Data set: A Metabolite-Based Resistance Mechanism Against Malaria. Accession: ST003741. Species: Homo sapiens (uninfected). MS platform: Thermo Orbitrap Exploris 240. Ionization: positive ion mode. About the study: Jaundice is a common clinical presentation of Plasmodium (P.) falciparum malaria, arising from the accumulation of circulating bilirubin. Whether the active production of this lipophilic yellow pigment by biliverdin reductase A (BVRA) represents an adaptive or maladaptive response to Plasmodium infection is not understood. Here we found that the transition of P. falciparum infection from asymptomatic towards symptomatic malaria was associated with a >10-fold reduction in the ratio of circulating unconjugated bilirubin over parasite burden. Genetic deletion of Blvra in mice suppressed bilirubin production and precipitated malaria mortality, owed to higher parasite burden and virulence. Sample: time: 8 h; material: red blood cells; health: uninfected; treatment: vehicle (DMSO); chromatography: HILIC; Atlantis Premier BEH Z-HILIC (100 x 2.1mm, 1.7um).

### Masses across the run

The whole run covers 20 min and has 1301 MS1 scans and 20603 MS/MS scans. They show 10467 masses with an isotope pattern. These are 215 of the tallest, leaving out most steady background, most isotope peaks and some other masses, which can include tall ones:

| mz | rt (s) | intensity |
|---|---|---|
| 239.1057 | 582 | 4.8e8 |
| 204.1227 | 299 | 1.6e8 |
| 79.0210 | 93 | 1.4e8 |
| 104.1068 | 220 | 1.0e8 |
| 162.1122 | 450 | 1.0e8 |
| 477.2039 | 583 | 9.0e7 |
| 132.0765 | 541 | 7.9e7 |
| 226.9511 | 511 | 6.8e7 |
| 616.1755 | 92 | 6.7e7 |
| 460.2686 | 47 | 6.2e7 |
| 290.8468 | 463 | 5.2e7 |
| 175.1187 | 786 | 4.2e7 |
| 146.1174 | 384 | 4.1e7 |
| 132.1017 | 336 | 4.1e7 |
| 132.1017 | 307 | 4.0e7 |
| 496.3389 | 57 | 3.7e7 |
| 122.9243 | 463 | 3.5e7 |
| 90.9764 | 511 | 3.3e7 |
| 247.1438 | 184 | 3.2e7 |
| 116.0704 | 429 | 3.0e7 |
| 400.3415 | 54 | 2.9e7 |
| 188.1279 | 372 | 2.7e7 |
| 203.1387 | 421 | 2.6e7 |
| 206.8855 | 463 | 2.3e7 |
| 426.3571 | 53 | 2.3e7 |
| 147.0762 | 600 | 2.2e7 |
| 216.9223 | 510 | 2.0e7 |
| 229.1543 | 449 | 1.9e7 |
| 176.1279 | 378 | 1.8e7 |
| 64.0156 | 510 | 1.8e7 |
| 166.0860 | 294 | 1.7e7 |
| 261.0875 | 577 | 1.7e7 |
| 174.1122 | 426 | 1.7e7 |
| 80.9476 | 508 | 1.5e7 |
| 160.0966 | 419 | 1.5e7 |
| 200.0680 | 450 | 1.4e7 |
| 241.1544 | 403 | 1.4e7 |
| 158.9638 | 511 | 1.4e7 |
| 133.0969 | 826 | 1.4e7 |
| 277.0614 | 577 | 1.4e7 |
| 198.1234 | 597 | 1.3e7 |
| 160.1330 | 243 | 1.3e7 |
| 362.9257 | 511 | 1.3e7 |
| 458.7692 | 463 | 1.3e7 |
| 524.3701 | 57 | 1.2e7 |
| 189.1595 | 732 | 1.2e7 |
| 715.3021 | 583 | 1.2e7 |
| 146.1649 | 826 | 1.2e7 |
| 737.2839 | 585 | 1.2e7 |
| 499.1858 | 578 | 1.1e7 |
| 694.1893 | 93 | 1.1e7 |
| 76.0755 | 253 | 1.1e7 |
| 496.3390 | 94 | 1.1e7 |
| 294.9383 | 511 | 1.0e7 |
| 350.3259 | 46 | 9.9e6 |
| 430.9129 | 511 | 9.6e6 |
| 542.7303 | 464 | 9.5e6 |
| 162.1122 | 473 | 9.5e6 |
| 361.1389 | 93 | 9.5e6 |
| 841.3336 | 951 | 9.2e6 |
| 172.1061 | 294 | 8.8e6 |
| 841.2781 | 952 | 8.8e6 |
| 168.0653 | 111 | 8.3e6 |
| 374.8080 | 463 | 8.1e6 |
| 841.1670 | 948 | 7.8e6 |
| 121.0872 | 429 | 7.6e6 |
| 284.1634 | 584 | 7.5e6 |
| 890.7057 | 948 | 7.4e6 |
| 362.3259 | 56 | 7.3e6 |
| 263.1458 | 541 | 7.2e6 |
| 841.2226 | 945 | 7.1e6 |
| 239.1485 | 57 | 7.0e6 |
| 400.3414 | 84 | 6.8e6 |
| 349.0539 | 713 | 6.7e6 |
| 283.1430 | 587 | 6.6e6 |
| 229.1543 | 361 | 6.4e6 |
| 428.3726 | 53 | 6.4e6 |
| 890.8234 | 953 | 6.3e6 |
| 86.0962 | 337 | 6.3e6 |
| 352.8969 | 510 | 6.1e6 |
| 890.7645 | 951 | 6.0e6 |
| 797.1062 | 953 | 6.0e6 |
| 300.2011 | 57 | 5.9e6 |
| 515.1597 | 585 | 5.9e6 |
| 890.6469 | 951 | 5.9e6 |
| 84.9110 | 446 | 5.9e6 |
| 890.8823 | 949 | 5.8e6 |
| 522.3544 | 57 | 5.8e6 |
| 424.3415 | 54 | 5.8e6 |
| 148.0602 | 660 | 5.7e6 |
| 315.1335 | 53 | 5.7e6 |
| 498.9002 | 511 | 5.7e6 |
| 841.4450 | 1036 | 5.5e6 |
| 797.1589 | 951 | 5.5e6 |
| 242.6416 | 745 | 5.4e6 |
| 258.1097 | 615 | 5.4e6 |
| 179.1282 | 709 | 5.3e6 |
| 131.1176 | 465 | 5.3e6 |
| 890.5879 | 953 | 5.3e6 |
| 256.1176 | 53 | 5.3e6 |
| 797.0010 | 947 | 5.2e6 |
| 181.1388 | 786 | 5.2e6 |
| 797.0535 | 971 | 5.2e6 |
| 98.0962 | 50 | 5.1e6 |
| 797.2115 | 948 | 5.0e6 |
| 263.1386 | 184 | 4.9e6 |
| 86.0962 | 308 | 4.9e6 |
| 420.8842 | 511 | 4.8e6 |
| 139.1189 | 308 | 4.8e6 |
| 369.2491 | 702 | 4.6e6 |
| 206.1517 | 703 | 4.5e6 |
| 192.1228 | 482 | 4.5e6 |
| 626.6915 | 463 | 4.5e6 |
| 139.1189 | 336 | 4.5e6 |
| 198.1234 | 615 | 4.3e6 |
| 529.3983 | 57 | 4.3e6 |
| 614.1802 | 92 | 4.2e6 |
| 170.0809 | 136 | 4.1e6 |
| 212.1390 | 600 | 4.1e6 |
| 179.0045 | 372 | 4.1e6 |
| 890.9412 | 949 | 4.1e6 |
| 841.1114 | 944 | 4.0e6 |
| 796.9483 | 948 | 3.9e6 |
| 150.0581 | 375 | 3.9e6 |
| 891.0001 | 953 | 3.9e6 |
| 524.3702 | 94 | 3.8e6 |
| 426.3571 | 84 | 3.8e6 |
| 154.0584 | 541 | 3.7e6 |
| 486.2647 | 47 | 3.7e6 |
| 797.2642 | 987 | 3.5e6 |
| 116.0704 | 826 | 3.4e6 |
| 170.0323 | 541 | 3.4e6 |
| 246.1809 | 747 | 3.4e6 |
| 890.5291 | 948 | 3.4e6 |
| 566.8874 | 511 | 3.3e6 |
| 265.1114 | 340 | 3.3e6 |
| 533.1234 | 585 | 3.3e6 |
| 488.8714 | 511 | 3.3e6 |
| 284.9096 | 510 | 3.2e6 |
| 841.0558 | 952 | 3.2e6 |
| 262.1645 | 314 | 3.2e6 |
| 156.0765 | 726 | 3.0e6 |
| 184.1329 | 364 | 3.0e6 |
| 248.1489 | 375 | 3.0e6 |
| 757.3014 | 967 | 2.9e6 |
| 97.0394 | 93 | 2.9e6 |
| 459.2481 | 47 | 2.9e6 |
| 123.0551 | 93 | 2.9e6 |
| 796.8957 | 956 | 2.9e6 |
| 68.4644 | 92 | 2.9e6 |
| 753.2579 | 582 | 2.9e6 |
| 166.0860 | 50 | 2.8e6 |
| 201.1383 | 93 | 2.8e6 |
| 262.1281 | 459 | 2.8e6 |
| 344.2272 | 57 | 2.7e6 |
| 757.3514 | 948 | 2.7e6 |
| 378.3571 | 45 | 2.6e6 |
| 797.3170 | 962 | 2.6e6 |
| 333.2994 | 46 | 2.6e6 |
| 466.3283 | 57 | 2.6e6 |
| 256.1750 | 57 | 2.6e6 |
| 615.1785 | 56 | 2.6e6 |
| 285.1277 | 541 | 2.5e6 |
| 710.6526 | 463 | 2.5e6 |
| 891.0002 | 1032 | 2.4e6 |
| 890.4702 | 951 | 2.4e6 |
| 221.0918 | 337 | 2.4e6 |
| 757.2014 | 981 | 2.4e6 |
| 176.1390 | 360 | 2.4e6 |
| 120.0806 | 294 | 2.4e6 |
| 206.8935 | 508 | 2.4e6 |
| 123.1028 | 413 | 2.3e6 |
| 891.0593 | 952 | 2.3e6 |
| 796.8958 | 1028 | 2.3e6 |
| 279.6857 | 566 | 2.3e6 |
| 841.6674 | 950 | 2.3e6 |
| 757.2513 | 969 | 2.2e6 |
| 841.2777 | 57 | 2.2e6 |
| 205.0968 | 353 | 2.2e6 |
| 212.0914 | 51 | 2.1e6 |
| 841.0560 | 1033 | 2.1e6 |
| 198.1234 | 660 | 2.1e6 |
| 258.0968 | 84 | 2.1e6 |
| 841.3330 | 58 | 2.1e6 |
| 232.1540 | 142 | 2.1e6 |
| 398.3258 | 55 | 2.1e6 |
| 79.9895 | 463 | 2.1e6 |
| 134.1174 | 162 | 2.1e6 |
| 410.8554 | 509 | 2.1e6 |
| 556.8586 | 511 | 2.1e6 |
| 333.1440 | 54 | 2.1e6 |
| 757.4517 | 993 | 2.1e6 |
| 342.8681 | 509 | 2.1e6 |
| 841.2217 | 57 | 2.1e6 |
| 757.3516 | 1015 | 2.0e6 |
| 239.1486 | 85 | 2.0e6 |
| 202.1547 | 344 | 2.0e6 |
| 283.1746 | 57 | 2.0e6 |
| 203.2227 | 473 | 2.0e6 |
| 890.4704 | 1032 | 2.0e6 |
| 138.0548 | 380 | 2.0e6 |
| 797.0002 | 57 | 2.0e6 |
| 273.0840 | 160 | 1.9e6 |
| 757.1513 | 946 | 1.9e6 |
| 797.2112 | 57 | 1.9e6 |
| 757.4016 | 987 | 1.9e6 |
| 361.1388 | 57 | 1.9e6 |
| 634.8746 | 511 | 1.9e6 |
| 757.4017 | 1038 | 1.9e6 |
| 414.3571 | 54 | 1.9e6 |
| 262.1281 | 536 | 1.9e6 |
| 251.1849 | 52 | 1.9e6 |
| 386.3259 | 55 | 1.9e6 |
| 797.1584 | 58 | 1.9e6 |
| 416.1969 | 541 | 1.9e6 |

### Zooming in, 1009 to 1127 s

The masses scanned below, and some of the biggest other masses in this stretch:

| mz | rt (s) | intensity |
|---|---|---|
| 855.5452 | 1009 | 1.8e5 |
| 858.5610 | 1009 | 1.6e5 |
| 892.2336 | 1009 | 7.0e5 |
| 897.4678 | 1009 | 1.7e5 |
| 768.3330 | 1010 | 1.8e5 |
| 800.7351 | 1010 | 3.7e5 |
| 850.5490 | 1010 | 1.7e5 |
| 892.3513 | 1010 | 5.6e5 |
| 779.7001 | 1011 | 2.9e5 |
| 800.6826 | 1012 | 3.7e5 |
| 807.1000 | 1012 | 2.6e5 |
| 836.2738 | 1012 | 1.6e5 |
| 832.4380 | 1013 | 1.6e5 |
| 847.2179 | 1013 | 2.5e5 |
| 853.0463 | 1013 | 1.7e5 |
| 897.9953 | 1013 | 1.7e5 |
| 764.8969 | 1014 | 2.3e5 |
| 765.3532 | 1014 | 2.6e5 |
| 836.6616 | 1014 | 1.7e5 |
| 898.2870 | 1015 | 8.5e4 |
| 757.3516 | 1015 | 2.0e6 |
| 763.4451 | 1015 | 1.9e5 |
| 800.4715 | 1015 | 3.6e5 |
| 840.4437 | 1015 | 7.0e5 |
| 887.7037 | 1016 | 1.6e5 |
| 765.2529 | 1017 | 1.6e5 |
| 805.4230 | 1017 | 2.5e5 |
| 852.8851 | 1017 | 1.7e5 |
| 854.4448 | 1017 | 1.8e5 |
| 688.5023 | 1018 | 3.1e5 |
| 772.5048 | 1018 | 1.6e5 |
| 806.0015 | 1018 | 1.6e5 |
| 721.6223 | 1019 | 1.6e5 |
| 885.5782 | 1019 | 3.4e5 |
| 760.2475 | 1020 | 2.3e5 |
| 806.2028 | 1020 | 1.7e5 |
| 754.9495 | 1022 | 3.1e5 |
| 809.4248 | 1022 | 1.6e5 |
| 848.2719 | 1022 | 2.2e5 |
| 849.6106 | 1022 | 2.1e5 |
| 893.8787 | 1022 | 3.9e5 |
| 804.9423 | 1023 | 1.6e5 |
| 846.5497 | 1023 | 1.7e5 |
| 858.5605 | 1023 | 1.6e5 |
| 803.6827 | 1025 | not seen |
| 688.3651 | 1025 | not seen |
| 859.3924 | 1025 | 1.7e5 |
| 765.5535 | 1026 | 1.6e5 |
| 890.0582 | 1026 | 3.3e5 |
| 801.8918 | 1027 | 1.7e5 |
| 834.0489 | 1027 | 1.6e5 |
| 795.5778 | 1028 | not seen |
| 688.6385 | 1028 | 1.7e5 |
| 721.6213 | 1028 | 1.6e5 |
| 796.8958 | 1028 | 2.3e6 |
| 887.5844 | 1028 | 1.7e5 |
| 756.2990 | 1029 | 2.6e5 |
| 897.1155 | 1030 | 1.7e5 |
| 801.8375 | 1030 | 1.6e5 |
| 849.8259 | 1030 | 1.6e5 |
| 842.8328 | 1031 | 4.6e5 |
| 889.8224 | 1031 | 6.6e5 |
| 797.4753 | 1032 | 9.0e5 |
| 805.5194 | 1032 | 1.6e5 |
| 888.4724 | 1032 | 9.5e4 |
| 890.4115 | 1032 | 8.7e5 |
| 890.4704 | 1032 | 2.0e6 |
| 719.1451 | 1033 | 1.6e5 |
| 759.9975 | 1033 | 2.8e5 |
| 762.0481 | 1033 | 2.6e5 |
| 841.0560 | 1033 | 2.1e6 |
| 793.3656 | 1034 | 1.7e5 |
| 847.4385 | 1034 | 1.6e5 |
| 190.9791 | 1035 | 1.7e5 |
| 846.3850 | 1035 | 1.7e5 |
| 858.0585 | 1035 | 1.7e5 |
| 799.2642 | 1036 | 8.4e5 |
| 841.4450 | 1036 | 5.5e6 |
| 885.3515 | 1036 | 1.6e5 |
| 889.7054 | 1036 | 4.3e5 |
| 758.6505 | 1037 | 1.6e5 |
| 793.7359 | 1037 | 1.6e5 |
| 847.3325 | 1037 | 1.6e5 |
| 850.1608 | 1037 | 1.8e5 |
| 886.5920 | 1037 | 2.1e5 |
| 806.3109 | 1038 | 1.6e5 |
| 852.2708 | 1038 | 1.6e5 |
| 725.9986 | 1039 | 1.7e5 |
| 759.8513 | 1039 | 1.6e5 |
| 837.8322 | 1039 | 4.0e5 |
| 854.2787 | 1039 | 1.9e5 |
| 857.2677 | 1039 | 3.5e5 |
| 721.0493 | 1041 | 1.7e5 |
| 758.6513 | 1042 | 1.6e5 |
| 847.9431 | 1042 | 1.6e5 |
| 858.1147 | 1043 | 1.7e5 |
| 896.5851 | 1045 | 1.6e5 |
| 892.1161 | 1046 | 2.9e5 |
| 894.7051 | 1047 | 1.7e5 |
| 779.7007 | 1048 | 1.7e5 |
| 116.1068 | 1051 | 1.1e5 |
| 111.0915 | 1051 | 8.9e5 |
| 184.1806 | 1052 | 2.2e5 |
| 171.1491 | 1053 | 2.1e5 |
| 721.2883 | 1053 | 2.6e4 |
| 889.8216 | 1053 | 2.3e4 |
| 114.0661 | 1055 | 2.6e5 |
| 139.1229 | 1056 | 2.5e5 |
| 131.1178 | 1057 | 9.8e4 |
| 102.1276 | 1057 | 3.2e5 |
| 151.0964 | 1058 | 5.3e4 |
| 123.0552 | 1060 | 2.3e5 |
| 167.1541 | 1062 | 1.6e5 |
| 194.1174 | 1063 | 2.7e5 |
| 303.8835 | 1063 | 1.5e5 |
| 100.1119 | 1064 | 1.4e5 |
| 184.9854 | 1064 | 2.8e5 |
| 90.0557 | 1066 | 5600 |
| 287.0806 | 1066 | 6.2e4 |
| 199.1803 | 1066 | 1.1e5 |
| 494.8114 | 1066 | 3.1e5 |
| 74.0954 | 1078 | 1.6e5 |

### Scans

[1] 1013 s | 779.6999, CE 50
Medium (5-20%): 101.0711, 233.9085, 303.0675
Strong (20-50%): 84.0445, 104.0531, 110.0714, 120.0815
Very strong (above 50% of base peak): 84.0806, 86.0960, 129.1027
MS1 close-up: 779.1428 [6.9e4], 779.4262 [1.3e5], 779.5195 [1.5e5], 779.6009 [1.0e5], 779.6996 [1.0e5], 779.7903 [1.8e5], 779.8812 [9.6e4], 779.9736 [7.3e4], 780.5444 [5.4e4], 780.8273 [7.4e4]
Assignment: Small ions: 110.0714 C5H8N3+, 101.0711 C4H9N2O+, 86.0960 C5H12N+, 84.0806 C5H10N+, 84.0445 C4H6NO+. Commonly read as 110.0714 (histidine immonium), 86.0960 (leucine or isoleucine immonium), 84.0806 (lysine or pipecolate immonium), though other structures fit. No confident formula. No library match. The spectrum may be mixed.

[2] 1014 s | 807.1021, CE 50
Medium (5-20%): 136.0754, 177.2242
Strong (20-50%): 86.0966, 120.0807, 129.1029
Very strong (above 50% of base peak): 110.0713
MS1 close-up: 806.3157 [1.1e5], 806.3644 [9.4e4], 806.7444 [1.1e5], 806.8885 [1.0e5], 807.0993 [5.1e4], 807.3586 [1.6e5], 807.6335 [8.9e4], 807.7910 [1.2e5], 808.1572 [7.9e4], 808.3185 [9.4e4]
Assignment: Small ions: 136.0754 C8H10NO+, 120.0807 C8H10N+, 110.0713 C5H8N3+, 86.0966 C5H12N+. Commonly read as 120.0807 (phenylalanine immonium), 110.0713 (histidine immonium), 86.0966 (leucine or isoleucine immonium), though other structures fit. No confident formula. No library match. The spectrum may be mixed.

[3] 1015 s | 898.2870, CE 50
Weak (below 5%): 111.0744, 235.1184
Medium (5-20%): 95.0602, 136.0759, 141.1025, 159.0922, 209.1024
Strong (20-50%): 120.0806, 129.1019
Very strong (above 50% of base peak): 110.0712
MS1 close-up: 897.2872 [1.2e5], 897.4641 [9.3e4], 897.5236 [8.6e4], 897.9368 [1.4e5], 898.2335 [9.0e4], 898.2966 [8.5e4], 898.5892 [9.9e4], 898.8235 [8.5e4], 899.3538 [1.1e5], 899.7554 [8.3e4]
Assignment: Small ions: 141.1025 C7H13N2O+, 136.0759 C8H10NO+, 129.1019 C6H13N2O+, 120.0806 C8H10N+, 110.0712 C5H8N3+, 95.0602 C5H7N2+. Commonly read as 120.0806 (phenylalanine immonium), 110.0712 (histidine immonium), though other structures fit. No confident formula. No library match.

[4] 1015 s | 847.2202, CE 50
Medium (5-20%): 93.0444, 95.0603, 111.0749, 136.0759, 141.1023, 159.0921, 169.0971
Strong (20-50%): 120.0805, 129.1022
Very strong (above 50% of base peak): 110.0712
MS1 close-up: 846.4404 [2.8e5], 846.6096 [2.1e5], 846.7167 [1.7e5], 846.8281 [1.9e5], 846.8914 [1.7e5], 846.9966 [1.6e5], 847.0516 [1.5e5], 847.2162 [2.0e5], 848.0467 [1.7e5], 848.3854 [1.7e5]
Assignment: Small ions: 169.0971 C8H13N2O2+, 141.1023 C7H13N2O+, 136.0759 C8H10NO+, 129.1022 C6H13N2O+, 120.0805 C8H10N+, 110.0712 C5H8N3+, 95.0603 C5H7N2+, 93.0444 C5H5N2+. Commonly read as 120.0805 (phenylalanine immonium), 110.0712 (histidine immonium), though other structures fit. No confident formula. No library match. The spectrum may be mixed.

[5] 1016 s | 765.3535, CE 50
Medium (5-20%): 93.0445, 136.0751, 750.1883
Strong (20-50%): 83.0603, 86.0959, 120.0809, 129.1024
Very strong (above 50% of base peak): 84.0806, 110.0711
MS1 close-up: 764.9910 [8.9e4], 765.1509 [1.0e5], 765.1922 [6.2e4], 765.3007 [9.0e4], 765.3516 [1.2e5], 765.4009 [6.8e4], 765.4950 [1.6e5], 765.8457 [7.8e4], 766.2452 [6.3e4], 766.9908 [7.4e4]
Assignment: Small ions: 136.0751 C8H10NO+, 129.1024 C6H13N2O+, 120.0809 C8H10N+, 110.0711 C5H8N3+, 93.0445 C5H5N2+, 86.0959 C5H12N+, 84.0806 C5H10N+, 83.0603 C4H7N2+. Commonly read as 120.0809 (phenylalanine immonium), 110.0711 (histidine immonium), 86.0959 (leucine or isoleucine immonium), though other structures fit. No confident formula. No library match. The spectrum may be mixed.

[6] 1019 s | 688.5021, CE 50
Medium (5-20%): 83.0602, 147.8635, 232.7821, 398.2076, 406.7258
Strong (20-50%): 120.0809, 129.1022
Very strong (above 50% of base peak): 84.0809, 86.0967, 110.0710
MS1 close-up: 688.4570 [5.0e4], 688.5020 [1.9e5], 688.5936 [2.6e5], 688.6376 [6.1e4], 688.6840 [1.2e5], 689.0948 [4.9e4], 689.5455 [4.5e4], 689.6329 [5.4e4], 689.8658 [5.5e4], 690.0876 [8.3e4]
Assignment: Small ions: 129.1022 C6H13N2O+, 120.0809 C8H10N+, 110.0710 C5H8N3+, 86.0967 C5H12N+, 84.0809 C5H10N+, 83.0602 C4H7N2+. Commonly read as 120.0809 (phenylalanine immonium), 110.0710 (histidine immonium), 86.0967 (leucine or isoleucine immonium), though other structures fit. No confident formula. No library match. The spectrum may be mixed.

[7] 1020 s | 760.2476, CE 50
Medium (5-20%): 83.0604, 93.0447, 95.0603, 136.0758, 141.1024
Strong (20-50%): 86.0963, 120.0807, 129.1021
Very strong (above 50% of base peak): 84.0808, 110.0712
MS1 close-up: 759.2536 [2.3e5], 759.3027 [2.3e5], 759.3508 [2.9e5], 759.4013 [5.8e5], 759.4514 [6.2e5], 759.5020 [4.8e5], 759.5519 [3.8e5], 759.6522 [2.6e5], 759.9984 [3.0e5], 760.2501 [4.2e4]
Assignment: Small ions: 141.1024 C7H13N2O+, 136.0758 C8H10NO+, 129.1021 C6H13N2O+, 120.0807 C8H10N+, 110.0712 C5H8N3+, 95.0603 C5H7N2+, 93.0447 C5H5N2+, 86.0963 C5H12N+, 84.0808 C5H10N+, 83.0604 C4H7N2+. Commonly read as 120.0807 (phenylalanine immonium), 110.0712 (histidine immonium), 86.0963 (leucine or isoleucine immonium), though other structures fit. No confident formula. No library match. The spectrum may be mixed.

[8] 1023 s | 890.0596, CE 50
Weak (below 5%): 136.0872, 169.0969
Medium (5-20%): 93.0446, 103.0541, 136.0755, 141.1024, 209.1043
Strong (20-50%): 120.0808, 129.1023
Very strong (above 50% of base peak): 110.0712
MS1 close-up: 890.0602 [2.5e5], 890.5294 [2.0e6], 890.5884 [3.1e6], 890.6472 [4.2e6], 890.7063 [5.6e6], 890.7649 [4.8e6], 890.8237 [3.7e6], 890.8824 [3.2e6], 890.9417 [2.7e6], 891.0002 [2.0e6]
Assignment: Small ions: 141.1024 C7H13N2O+, 136.0755 C8H10NO+, 129.1023 C6H13N2O+, 120.0808 C8H10N+, 110.0712 C5H8N3+, 103.0541 C8H7+, 93.0446 C5H5N2+. Commonly read as 120.0808 (phenylalanine immonium), 110.0712 (histidine immonium), though other structures fit. No confident formula. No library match. The spectrum may be mixed.

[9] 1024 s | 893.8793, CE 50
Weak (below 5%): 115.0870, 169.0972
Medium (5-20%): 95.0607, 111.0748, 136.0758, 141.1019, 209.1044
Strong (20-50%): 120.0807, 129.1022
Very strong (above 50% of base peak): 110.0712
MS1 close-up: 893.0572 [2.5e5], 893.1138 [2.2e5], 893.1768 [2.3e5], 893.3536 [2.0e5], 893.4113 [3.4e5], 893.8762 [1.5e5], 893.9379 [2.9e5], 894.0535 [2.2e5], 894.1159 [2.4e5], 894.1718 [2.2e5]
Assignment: Small ions: 141.1019 C7H13N2O+, 136.0758 C8H10NO+, 129.1022 C6H13N2O+, 120.0807 C8H10N+, 110.0712 C5H8N3+, 95.0607 C5H7N2+. Commonly read as 120.0807 (phenylalanine immonium), 110.0712 (histidine immonium), though other structures fit. No confident formula. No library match. The spectrum may be mixed.

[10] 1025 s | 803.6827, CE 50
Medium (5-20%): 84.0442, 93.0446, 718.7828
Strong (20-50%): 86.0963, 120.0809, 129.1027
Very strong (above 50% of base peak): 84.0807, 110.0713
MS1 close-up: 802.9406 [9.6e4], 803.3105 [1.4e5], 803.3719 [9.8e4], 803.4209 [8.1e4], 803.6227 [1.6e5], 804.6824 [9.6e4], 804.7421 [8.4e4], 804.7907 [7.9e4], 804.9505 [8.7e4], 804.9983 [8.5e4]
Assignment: Small ions: 120.0809 C8H10N+, 110.0713 C5H8N3+, 93.0446 C5H5N2+, 86.0963 C5H12N+, 84.0807 C5H10N+, 84.0442 C4H6NO+. Commonly read as 120.0809 (phenylalanine immonium), 110.0713 (histidine immonium), 86.0963 (leucine or isoleucine immonium), though other structures fit. No confident formula. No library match.

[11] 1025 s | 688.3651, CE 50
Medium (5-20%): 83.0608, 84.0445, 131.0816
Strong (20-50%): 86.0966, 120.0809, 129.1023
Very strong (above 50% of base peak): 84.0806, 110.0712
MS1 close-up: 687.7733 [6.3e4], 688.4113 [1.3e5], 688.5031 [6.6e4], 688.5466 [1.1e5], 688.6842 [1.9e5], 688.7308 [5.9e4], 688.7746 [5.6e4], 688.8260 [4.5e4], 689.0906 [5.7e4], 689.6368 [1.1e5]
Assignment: Small ions: 131.0816 C5H11N2O2+, 129.1023 C6H13N2O+, 120.0809 C8H10N+, 110.0712 C5H8N3+, 86.0966 C5H12N+, 84.0806 C5H10N+, 84.0445 C4H6NO+, 83.0608 C4H7N2+. Commonly read as 120.0809 (phenylalanine immonium), 110.0712 (histidine immonium), 86.0966 (leucine or isoleucine immonium), though other structures fit. No confident formula. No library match. The spectrum may be mixed.

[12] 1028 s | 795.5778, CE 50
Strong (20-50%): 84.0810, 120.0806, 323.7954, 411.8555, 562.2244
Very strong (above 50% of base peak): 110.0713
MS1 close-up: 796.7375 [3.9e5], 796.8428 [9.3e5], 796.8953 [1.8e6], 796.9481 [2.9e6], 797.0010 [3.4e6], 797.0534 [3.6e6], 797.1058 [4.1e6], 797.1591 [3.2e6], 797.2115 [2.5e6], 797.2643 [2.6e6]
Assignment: Small ions: 120.0806 C8H10N+, 110.0713 C5H8N3+, 84.0810 C5H10N+. Commonly read as 120.0806 (phenylalanine immonium), 110.0713 (histidine immonium), 84.0810 (lysine or pipecolate immonium), though other structures fit. No confident formula. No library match.

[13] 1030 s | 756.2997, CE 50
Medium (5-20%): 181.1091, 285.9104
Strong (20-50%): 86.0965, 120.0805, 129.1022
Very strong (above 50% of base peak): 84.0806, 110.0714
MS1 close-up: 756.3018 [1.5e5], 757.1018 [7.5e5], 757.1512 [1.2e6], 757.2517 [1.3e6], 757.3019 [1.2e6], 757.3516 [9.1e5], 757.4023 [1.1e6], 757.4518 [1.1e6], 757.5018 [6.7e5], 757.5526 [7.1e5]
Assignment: Small ions: 129.1022 C6H13N2O+, 120.0805 C8H10N+, 110.0714 C5H8N3+, 86.0965 C5H12N+, 84.0806 C5H10N+. Commonly read as 120.0805 (phenylalanine immonium), 110.0714 (histidine immonium), 86.0965 (leucine or isoleucine immonium), though other structures fit. No confident formula. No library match. The spectrum may be mixed.

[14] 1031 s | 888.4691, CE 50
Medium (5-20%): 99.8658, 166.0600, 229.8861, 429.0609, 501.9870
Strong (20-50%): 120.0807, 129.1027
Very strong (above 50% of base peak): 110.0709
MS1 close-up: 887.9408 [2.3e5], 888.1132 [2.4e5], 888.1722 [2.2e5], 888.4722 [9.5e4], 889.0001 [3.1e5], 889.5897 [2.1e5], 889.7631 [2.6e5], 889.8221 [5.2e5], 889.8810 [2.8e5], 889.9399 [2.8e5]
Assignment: [M+H]+ of C47H58N12O6; probably Examorelin, Cc1[nH]c2ccccc2c1CC(NC(=O)C(N)Cc1cnc[nH]1)C(=O)NC(C)C(=O)NC(Cc1c[nH]c2ccccc12)C(=O)NC(Cc1ccccc1)C(=O)NC(CCCCN)C(N)=O or a near isomer. What was isolated is the M+1 isotope of that ion. The spectrum may be mixed.

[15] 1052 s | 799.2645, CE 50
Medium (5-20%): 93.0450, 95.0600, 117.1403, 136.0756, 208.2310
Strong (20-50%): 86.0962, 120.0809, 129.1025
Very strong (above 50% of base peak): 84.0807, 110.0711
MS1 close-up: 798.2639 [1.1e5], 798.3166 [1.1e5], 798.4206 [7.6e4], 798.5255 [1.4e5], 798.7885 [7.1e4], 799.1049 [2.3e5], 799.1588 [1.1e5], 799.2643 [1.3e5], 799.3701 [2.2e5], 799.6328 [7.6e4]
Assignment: Small ions: 136.0756 C8H10NO+, 129.1025 C6H13N2O+, 120.0809 C8H10N+, 110.0711 C5H8N3+, 95.0600 C5H7N2+, 93.0450 C5H5N2+, 86.0962 C5H12N+, 84.0807 C5H10N+. Commonly read as 120.0809 (phenylalanine immonium), 110.0711 (histidine immonium), 86.0962 (leucine or isoleucine immonium), though other structures fit. No confident formula. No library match. The spectrum may be mixed.

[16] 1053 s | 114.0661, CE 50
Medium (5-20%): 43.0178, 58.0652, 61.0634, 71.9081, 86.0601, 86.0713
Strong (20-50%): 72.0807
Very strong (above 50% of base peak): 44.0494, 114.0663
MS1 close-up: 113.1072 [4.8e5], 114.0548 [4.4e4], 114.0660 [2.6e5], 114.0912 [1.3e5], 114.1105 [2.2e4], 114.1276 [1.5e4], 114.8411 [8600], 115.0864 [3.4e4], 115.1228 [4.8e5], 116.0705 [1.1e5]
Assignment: Likely Creatinine, CN1CC(=O)NC1=N (C4H7N3O, [M+H]+). Class: Carboxylic acids and derivatives.
Chance of each structure for C4H7N3O [M+H]+: Creatinine, CN1CC(=O)NC1=N (0.87) | none of these (0.13)
Assigned peaks: 114.0663: C4H8N3O+ precursor | 86.0713: C3H8N3+ (CO lost) | 58.0652: C3H8N+ (CN2O lost) | 44.0494: C2H6N+ (C2H2N2O lost) | 43.0178: C2H3O+ (C2H5N3 lost)

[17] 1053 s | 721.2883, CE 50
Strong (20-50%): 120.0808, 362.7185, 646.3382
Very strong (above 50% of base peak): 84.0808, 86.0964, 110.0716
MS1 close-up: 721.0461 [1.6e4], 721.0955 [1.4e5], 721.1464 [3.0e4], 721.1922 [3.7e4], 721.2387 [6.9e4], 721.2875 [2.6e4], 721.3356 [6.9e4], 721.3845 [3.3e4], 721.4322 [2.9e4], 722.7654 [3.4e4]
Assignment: Small ions: 120.0808 C8H10N+, 110.0716 C5H8N3+, 86.0964 C5H12N+, 84.0808 C5H10N+. Commonly read as 120.0808 (phenylalanine immonium), 110.0716 (histidine immonium), 86.0964 (leucine or isoleucine immonium), though other structures fit. No confident formula. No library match. The spectrum may be mixed.

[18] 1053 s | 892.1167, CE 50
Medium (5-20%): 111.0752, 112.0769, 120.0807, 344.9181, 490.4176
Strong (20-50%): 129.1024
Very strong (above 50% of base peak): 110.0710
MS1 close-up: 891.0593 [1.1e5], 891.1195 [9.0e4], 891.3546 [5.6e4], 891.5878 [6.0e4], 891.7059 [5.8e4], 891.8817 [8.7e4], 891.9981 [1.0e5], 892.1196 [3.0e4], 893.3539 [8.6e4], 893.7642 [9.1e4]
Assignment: Small ions: 129.1024 C6H13N2O+, 120.0807 C8H10N+, 110.0710 C5H8N3+. Commonly read as 120.0807 (phenylalanine immonium), 110.0710 (histidine immonium), though other structures fit. No confident formula. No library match. The spectrum may be mixed.

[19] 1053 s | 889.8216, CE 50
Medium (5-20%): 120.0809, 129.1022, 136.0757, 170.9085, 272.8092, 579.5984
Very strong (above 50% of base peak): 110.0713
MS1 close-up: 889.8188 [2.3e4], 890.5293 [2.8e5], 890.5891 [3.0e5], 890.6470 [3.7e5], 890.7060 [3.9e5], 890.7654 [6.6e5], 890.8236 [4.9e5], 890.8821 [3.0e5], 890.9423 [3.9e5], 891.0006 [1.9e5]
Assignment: Small ions: 136.0757 C8H10NO+, 129.1022 C6H13N2O+, 120.0809 C8H10N+, 110.0713 C5H8N3+. Commonly read as 136.0757 (tyrosine immonium), 120.0809 (phenylalanine immonium), 110.0713 (histidine immonium), though other structures fit. No confident formula. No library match. The spectrum may be mixed.

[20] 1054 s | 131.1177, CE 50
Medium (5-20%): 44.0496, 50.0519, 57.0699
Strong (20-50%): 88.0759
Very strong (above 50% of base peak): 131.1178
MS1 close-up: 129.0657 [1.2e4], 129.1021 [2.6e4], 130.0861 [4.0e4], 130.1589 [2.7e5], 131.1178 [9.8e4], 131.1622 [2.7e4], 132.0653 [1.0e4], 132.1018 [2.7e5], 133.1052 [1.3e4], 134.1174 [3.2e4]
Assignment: Ion C6H15N2O+, likely [M+H]+ of C6H14N2O; structure open.
Assigned peaks: 131.1178: C6H15N2O+ precursor | 88.0759: C4H10NO+ (C2H5N lost) | 57.0699: C4H9+ (C2H6N2O lost) | 44.0496: C2H6N+ (C4H9NO lost)

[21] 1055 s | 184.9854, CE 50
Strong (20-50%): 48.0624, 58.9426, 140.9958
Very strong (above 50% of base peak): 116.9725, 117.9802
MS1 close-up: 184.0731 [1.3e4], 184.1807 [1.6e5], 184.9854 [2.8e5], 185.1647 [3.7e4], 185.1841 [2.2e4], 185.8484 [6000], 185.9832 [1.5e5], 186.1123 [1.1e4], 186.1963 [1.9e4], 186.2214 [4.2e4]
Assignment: Likely inorganic or metal-containing ion.

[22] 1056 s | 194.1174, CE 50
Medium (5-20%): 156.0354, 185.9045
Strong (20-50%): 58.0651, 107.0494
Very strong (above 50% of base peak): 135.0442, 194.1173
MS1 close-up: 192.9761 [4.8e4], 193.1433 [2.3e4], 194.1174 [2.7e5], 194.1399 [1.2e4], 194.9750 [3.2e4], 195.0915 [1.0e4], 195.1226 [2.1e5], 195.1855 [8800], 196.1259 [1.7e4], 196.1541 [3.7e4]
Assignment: Precursor loses C3H9N to 135.0442. Small ions: 107.0494 C7H7O+, 58.0651 C3H8N+. No confident formula. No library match.

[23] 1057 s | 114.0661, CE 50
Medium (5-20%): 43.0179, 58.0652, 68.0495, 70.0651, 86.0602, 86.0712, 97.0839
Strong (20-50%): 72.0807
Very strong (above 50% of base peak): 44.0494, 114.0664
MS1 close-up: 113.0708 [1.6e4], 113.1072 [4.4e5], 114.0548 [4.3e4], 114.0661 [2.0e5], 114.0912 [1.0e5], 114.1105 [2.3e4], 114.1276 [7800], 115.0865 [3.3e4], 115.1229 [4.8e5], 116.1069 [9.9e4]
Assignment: Likely Creatinine, CN1CC(=O)NC1=N (C4H7N3O, [M+H]+). Class: Carboxylic acids and derivatives.
Chance of each structure for C4H7N3O [M+H]+: Creatinine, CN1CC(=O)NC1=N (0.87) | none of these (0.13)
Assigned peaks: 114.0664: C4H8N3O+ precursor | 86.0712: C3H8N3+ (CO lost) | 58.0652: C3H8N+ (CN2O lost) | 44.0494: C2H6N+ (C2H2N2O lost) | 43.0179: C2H3O+ (C2H5N3 lost)

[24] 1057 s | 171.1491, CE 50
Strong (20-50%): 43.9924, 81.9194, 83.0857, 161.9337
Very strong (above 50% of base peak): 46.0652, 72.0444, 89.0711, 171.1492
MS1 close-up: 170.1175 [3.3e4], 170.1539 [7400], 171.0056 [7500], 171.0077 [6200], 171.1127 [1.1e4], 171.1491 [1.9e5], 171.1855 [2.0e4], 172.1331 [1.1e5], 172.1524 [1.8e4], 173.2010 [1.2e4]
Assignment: Likely 3-Cyclohexyl-1,1-dimethylurea, CN(C)C(=O)NC1CCCCC1 (C9H18N2O, [M+H]+). Class: Organic carbonic acids and derivatives.
Chance of each structure for C9H18N2O [M+H]+: 3-Cyclohexyl-1,1-dimethylurea, CN(C)C(=O)NC1CCCCC1 (0.89) | none of these (0.11)
Assigned peaks: 171.1492: C9H19N2O+ precursor | 89.0711: C3H9N2O+ (C6H10 lost) | 83.0857: C6H11+ from *C1CCCCC1 | 72.0444: C3H6NO+ (C6H13N lost) | 46.0652: C2H8N+

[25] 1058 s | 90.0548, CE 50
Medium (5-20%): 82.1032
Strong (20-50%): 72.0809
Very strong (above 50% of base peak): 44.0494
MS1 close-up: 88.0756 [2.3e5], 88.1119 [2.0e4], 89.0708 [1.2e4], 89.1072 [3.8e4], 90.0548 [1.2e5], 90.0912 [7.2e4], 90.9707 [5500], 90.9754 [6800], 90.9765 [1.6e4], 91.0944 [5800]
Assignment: Ion C3H8NO2+, likely [M+H]+ of C3H7NO2; structure open.
Chance of each structure for C3H7NO2 [M+H]+: beta-Alanine, NCCC(=O)O (0.14) | Sarcosine, CNCC(=O)O (0.04) | Alanine, CC(N)C(=O)O (0.04) | none of these (0.78)
Assigned peaks: 44.0494: C2H6N+ (CH2O2 lost)

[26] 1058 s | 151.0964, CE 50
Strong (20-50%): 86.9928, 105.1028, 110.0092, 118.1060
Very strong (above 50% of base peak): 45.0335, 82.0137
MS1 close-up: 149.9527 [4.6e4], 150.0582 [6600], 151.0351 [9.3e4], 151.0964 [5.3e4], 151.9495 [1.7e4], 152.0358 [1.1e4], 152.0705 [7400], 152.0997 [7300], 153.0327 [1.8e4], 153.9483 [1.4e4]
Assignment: Tentatively Triethylene glycol, OCCOCCOCCO (C6H14O4, [M+H]+). Much of the strong signal is not assigned to this ion. The spectrum may be mixed.

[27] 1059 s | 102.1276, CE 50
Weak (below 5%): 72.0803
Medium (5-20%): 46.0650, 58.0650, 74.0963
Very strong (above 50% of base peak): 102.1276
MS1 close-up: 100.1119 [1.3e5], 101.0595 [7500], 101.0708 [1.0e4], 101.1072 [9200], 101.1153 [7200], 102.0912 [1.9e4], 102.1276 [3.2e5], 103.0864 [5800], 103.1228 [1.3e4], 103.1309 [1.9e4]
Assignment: Likely Triethylamine, CCN(CC)CC (C6H15N, [M+H]+). Class: Organonitrogen compounds.
Chance of each structure for C6H15N [M+H]+: Triethylamine, CCN(CC)CC (0.71) | none of these (0.29)
Assigned peaks: 102.1276: C6H16N+ precursor | 74.0963: C4H12N+ (C2H4 lost) | 72.0803: C4H10N+ (C2H6 lost) | 58.0650: C3H8N+ (C3H8 lost) | 46.0650: C2H8N+ (C4H8 lost)

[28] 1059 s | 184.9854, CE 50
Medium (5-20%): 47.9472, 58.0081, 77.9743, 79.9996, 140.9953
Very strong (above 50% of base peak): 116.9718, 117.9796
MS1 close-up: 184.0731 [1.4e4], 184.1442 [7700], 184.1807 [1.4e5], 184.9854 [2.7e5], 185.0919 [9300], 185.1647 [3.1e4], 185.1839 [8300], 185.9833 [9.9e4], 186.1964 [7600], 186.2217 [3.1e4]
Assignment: Likely inorganic or metal-containing ion.

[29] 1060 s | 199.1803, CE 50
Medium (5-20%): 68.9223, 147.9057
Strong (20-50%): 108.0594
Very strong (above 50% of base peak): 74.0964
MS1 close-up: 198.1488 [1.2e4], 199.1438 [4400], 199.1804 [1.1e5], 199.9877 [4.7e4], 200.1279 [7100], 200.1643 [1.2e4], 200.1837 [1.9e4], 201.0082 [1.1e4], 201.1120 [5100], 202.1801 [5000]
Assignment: Ion formula probably C11H23N2O+.
Assigned peaks: 74.0964: C4H12N+

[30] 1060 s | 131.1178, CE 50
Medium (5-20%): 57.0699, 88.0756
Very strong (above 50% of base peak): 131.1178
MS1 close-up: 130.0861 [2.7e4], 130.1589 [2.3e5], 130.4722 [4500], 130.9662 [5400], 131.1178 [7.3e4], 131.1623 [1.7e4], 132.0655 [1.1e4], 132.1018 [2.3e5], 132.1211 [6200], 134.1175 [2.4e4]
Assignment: Ion C6H15N2O+, likely [M+H]+ of C6H14N2O; structure open.
Assigned peaks: 131.1178: C6H15N2O+ precursor | 88.0756: C4H10NO+ (C2H5N lost) | 57.0699: C4H9+ (C2H6N2O lost)

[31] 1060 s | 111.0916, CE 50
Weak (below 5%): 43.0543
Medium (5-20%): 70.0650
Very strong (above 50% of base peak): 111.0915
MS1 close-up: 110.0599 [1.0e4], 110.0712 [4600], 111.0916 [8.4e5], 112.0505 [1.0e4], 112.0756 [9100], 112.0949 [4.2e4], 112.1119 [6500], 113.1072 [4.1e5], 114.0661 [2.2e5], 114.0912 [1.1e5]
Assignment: The ion is C6H11N2+. This scan alone may not settle the call.
Assigned peaks: 111.0915: C6H11N2+ precursor | 70.0650: C4H8N+ (C2H3N lost) | 43.0543: C3H7+ (C3H4N2 lost)

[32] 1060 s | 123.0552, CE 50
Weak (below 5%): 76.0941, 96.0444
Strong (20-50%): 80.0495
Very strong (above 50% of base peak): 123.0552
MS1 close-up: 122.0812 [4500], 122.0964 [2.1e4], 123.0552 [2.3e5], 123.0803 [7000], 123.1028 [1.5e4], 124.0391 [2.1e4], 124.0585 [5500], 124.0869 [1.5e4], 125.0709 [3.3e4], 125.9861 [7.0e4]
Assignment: Tentatively Nicotinamide, NC(=O)c1cccnc1 (C6H6N2O, [M+H]+).
Chance of each structure for C6H6N2O [M+H]+: Nicotinamide, NC(=O)c1cccnc1 (0.59) | Isonicotinamide, NC(=O)c1ccncc1 (0.12) | none of these (0.29)
Assigned peaks: 123.0552: C6H7N2O+ precursor | 96.0444: C5H6NO+ (HCN lost) | 80.0495: C5H6N+ (HNCO lost)

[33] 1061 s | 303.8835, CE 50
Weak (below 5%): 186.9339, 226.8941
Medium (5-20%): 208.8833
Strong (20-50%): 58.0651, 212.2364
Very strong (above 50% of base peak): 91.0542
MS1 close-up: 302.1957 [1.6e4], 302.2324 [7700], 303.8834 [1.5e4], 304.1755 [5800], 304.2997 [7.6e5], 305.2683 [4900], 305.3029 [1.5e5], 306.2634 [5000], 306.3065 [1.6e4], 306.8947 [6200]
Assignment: Small ions: 91.0542 C7H7+, 58.0651 C3H8N+. Commonly read as 91.0542 (benzyl or tropylium), though other structures fit. No confident formula. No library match. The spectrum may be mixed.

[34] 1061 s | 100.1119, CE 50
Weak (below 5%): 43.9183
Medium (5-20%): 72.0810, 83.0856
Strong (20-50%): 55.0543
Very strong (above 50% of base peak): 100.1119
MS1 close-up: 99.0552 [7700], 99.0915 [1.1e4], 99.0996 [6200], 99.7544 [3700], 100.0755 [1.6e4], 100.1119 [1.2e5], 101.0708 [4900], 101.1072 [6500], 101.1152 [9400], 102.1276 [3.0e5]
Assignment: Ion C6H14N+, likely [M+H]+ of C6H13N; structure open. Class: Organonitrogen compounds.
Chance of each structure for C6H13N [M+H]+: Cyclohexylamine, NC1CCCCC1 (0.12) | 2,2,3,3-tetramethylaziridine, CC1(C)NC1(C)C (0.04) | none of these (0.84)
Assigned peaks: 100.1119: C6H14N+ precursor | 83.0856: C6H11+ (NH3 lost) | 72.0810: C4H10N+ (C2H4 lost) | 55.0543: C4H7+ (C2H7N lost)

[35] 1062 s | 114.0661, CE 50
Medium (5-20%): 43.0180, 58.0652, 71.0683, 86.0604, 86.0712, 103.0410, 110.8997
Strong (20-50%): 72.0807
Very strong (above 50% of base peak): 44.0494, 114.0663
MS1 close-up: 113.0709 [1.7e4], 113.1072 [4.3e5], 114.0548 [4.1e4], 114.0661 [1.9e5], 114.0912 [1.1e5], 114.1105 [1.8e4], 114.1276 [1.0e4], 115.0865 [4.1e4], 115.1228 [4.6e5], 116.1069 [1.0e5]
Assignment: Likely Creatinine, CN1CC(=O)NC1=N (C4H7N3O, [M+H]+). Class: Carboxylic acids and derivatives.
Chance of each structure for C4H7N3O [M+H]+: Creatinine, CN1CC(=O)NC1=N (0.86) | none of these (0.14)
Assigned peaks: 114.0663: C4H8N3O+ precursor | 86.0712: C3H8N3+ (CO lost) | 58.0652: C3H8N+ (CN2O lost) | 44.0494: C2H6N+ (C2H2N2O lost) | 43.0180: C2H3O+ (C2H5N3 lost)

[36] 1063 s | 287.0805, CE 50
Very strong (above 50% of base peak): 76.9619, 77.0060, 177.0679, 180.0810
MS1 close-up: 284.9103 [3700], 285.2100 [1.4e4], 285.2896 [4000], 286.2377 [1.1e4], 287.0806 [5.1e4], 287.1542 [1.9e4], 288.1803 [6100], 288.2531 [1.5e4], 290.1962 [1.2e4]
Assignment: Ion formula probably C9H21O6P2+. This scan alone may not settle the call.

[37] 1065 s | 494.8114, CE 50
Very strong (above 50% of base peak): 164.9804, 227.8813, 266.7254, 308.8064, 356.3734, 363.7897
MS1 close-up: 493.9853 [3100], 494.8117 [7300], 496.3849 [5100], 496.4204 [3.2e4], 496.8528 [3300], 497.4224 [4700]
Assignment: Likely inorganic or metal-containing ion.

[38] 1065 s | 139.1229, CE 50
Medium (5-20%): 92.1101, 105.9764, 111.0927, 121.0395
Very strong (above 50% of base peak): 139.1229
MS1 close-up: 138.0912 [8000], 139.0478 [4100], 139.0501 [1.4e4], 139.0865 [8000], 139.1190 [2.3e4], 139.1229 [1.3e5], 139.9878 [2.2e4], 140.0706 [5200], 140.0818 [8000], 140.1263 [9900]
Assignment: The ion is C8H15N2+. This scan alone may not settle the call.

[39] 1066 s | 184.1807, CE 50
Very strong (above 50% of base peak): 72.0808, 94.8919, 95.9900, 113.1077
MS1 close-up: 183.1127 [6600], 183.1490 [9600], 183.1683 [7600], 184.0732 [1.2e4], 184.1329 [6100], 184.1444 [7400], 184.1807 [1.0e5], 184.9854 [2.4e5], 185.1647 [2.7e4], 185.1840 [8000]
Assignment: Ion C10H22N3+, likely [M+H]+ of C10H21N3; structure open.
Assigned peaks: 113.1077: C6H13N2+ (C4H9N lost) | 72.0808: C4H10N+

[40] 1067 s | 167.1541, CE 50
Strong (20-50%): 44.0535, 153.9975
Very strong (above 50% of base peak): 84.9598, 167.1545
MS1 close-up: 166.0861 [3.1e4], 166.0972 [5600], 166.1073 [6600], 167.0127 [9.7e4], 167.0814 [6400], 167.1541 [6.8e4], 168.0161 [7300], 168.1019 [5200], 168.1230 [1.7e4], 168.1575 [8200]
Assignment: Ion formula probably C10H19N2+. Much of the strong signal is not assigned to this ion. The spectrum may be mixed.

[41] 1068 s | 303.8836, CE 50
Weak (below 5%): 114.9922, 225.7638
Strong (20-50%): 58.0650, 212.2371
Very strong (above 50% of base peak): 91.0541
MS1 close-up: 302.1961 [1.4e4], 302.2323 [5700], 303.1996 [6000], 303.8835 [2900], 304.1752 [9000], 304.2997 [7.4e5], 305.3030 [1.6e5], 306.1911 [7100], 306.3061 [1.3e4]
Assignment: Small ions: 91.0541 C7H7+, 58.0650 C3H8N+. Commonly read as 91.0541 (benzyl or tropylium), though other structures fit. No confident formula. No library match. The spectrum may be mixed.

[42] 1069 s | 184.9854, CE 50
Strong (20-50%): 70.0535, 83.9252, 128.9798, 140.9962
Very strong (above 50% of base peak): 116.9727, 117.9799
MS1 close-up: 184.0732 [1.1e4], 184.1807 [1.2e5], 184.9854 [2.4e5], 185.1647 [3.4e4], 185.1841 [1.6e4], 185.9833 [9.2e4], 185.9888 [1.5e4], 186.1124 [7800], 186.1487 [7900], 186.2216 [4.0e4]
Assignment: Likely inorganic or metal-containing ion.

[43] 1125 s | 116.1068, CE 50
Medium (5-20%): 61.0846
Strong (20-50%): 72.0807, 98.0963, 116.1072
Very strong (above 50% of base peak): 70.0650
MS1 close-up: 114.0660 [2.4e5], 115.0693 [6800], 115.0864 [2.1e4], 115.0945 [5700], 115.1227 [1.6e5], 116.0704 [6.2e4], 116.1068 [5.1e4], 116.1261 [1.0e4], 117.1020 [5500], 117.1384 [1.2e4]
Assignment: The ion is C6H14NO+.
Assigned peaks: 116.1072: C6H14NO+ precursor | 98.0963: C6H12N+ (H2O lost) | 72.0807: C4H10N+ (C2H4O lost) | 70.0650: C4H8N+ (C2H6O lost)

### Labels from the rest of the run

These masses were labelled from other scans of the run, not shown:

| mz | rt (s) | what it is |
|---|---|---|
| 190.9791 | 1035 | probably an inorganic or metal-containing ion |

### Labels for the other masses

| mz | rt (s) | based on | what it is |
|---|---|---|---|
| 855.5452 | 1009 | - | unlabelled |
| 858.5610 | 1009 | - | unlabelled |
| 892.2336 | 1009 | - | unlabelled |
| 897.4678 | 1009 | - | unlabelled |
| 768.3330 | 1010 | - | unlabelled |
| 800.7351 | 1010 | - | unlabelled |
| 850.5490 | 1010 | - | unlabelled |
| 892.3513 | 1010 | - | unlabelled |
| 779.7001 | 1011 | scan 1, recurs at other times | unlabelled (perhaps background, or a peak's tail) |
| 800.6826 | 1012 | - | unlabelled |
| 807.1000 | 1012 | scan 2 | unlabelled |
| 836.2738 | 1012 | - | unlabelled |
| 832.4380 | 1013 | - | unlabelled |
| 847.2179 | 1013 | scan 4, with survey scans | probably an isotope peak of 846.7181 |
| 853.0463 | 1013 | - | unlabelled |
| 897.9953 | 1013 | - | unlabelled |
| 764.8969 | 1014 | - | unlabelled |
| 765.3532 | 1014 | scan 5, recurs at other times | unlabelled (perhaps background, or a peak's tail) |
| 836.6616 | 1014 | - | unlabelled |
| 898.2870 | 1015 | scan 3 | unlabelled |
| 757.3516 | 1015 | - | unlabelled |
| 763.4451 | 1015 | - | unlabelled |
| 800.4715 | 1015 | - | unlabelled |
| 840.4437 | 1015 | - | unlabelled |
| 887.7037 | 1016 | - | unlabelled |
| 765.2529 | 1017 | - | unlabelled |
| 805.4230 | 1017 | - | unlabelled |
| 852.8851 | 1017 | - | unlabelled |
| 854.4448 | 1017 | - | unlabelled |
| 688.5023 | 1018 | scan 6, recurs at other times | unlabelled (perhaps background, or a peak's tail) |
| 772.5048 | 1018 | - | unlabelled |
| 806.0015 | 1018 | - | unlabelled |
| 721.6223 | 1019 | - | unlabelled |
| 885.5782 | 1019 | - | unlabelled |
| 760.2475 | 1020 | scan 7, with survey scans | probably an isotope peak of 757.2515 |
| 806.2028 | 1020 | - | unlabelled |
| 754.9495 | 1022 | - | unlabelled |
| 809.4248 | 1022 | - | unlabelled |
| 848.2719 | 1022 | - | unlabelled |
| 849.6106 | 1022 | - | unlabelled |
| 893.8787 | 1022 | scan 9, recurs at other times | unlabelled (perhaps background, or a peak's tail) |
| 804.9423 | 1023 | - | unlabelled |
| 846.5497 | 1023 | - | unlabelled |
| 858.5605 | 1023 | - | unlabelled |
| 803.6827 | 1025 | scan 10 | unlabelled |
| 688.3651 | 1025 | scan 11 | unlabelled |
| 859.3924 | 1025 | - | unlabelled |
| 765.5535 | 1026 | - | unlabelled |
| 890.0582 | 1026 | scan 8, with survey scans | probably an isotope peak of 888.0561 |
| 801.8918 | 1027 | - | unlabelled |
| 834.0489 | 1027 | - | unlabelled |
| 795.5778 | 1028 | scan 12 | unlabelled |
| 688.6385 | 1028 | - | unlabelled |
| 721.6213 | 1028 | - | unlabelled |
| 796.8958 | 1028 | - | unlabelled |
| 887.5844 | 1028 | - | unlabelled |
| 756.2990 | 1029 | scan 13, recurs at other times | unlabelled (perhaps background, or a peak's tail) |
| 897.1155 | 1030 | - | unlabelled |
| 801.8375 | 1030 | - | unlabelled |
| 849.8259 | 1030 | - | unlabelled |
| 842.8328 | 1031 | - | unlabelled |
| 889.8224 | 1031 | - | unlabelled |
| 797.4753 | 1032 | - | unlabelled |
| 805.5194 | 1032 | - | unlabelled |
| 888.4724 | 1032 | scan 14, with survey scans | probably an isotope peak of 886.4756 |
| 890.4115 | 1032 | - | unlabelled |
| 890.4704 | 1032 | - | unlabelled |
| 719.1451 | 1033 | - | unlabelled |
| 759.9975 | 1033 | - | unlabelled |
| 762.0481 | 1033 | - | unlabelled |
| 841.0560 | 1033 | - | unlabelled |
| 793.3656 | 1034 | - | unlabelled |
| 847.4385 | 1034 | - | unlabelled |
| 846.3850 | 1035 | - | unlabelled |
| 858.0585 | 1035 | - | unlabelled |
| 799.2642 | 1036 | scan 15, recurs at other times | unlabelled (perhaps background, or a peak's tail) |
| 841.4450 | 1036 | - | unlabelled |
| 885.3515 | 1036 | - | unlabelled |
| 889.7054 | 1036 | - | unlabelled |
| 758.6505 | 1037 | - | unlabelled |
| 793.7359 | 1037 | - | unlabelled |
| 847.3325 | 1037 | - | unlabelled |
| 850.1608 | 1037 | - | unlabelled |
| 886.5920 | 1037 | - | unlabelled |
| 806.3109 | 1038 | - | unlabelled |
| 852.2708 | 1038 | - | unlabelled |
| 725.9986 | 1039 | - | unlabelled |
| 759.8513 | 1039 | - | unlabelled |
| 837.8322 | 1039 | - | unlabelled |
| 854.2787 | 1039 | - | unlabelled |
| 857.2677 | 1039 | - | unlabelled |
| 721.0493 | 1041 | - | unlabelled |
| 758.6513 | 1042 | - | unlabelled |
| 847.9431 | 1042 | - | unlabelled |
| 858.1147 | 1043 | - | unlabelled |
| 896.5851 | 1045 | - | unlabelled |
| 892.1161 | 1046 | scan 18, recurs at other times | unlabelled (perhaps background, or a peak's tail) |
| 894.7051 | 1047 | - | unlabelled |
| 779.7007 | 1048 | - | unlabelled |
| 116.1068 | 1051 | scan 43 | C6H14NO+ |
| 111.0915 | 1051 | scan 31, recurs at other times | probably C6H11N2+ (perhaps background, or a peak's tail) |
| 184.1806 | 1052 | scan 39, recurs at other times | probably C10H21N3 [M+H]+ (perhaps background, or a peak's tail) |
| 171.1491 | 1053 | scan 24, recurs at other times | likely 3-Cyclohexyl-1,1-dimethylurea, C9H18N2O [M+H]+ (perhaps background, or a peak's tail) |
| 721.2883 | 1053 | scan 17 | unlabelled |
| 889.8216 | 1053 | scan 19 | unlabelled |
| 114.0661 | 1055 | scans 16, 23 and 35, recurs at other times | likely Creatinine, C4H7N3O [M+H]+ (perhaps background, or a peak's tail) |
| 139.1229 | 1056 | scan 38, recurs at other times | probably C8H15N2+ (perhaps background, or a peak's tail) |
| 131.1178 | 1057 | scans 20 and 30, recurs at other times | probably C6H14N2O [M+H]+ (perhaps background, or a peak's tail) |
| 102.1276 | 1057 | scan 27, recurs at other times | likely Triethylamine, C6H15N [M+H]+, usually a lab contaminant (perhaps background, or a peak's tail) |
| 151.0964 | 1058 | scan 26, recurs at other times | tentatively Triethylene glycol, C6H14O4 [M+H]+ (the spectrum may be mixed), usually a lab contaminant (perhaps background, or a peak's tail) |
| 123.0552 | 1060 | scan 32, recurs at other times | tentatively Nicotinamide, C6H6N2O [M+H]+ (perhaps background, or a peak's tail) |
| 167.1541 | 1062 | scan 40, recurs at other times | tentatively C10H19N2+ (the spectrum may be mixed) (perhaps background, or a peak's tail) |
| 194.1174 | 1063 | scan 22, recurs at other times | unlabelled (perhaps background, or a peak's tail) |
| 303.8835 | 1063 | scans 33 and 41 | unlabelled |
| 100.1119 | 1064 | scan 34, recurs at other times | probably C6H13N [M+H]+ (perhaps background, or a peak's tail) |
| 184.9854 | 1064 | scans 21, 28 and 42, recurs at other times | probably an inorganic or metal-containing ion (perhaps background, or a peak's tail) |
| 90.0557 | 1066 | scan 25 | probably C3H7NO2 [M+H]+ |
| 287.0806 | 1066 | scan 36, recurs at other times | tentatively C9H21O6P2+ (perhaps background, or a peak's tail) |
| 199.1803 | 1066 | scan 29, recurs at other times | tentatively C11H23N2O+ (perhaps background, or a peak's tail) |
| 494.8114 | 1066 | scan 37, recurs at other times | probably an inorganic or metal-containing ion (perhaps background, or a peak's tail) |
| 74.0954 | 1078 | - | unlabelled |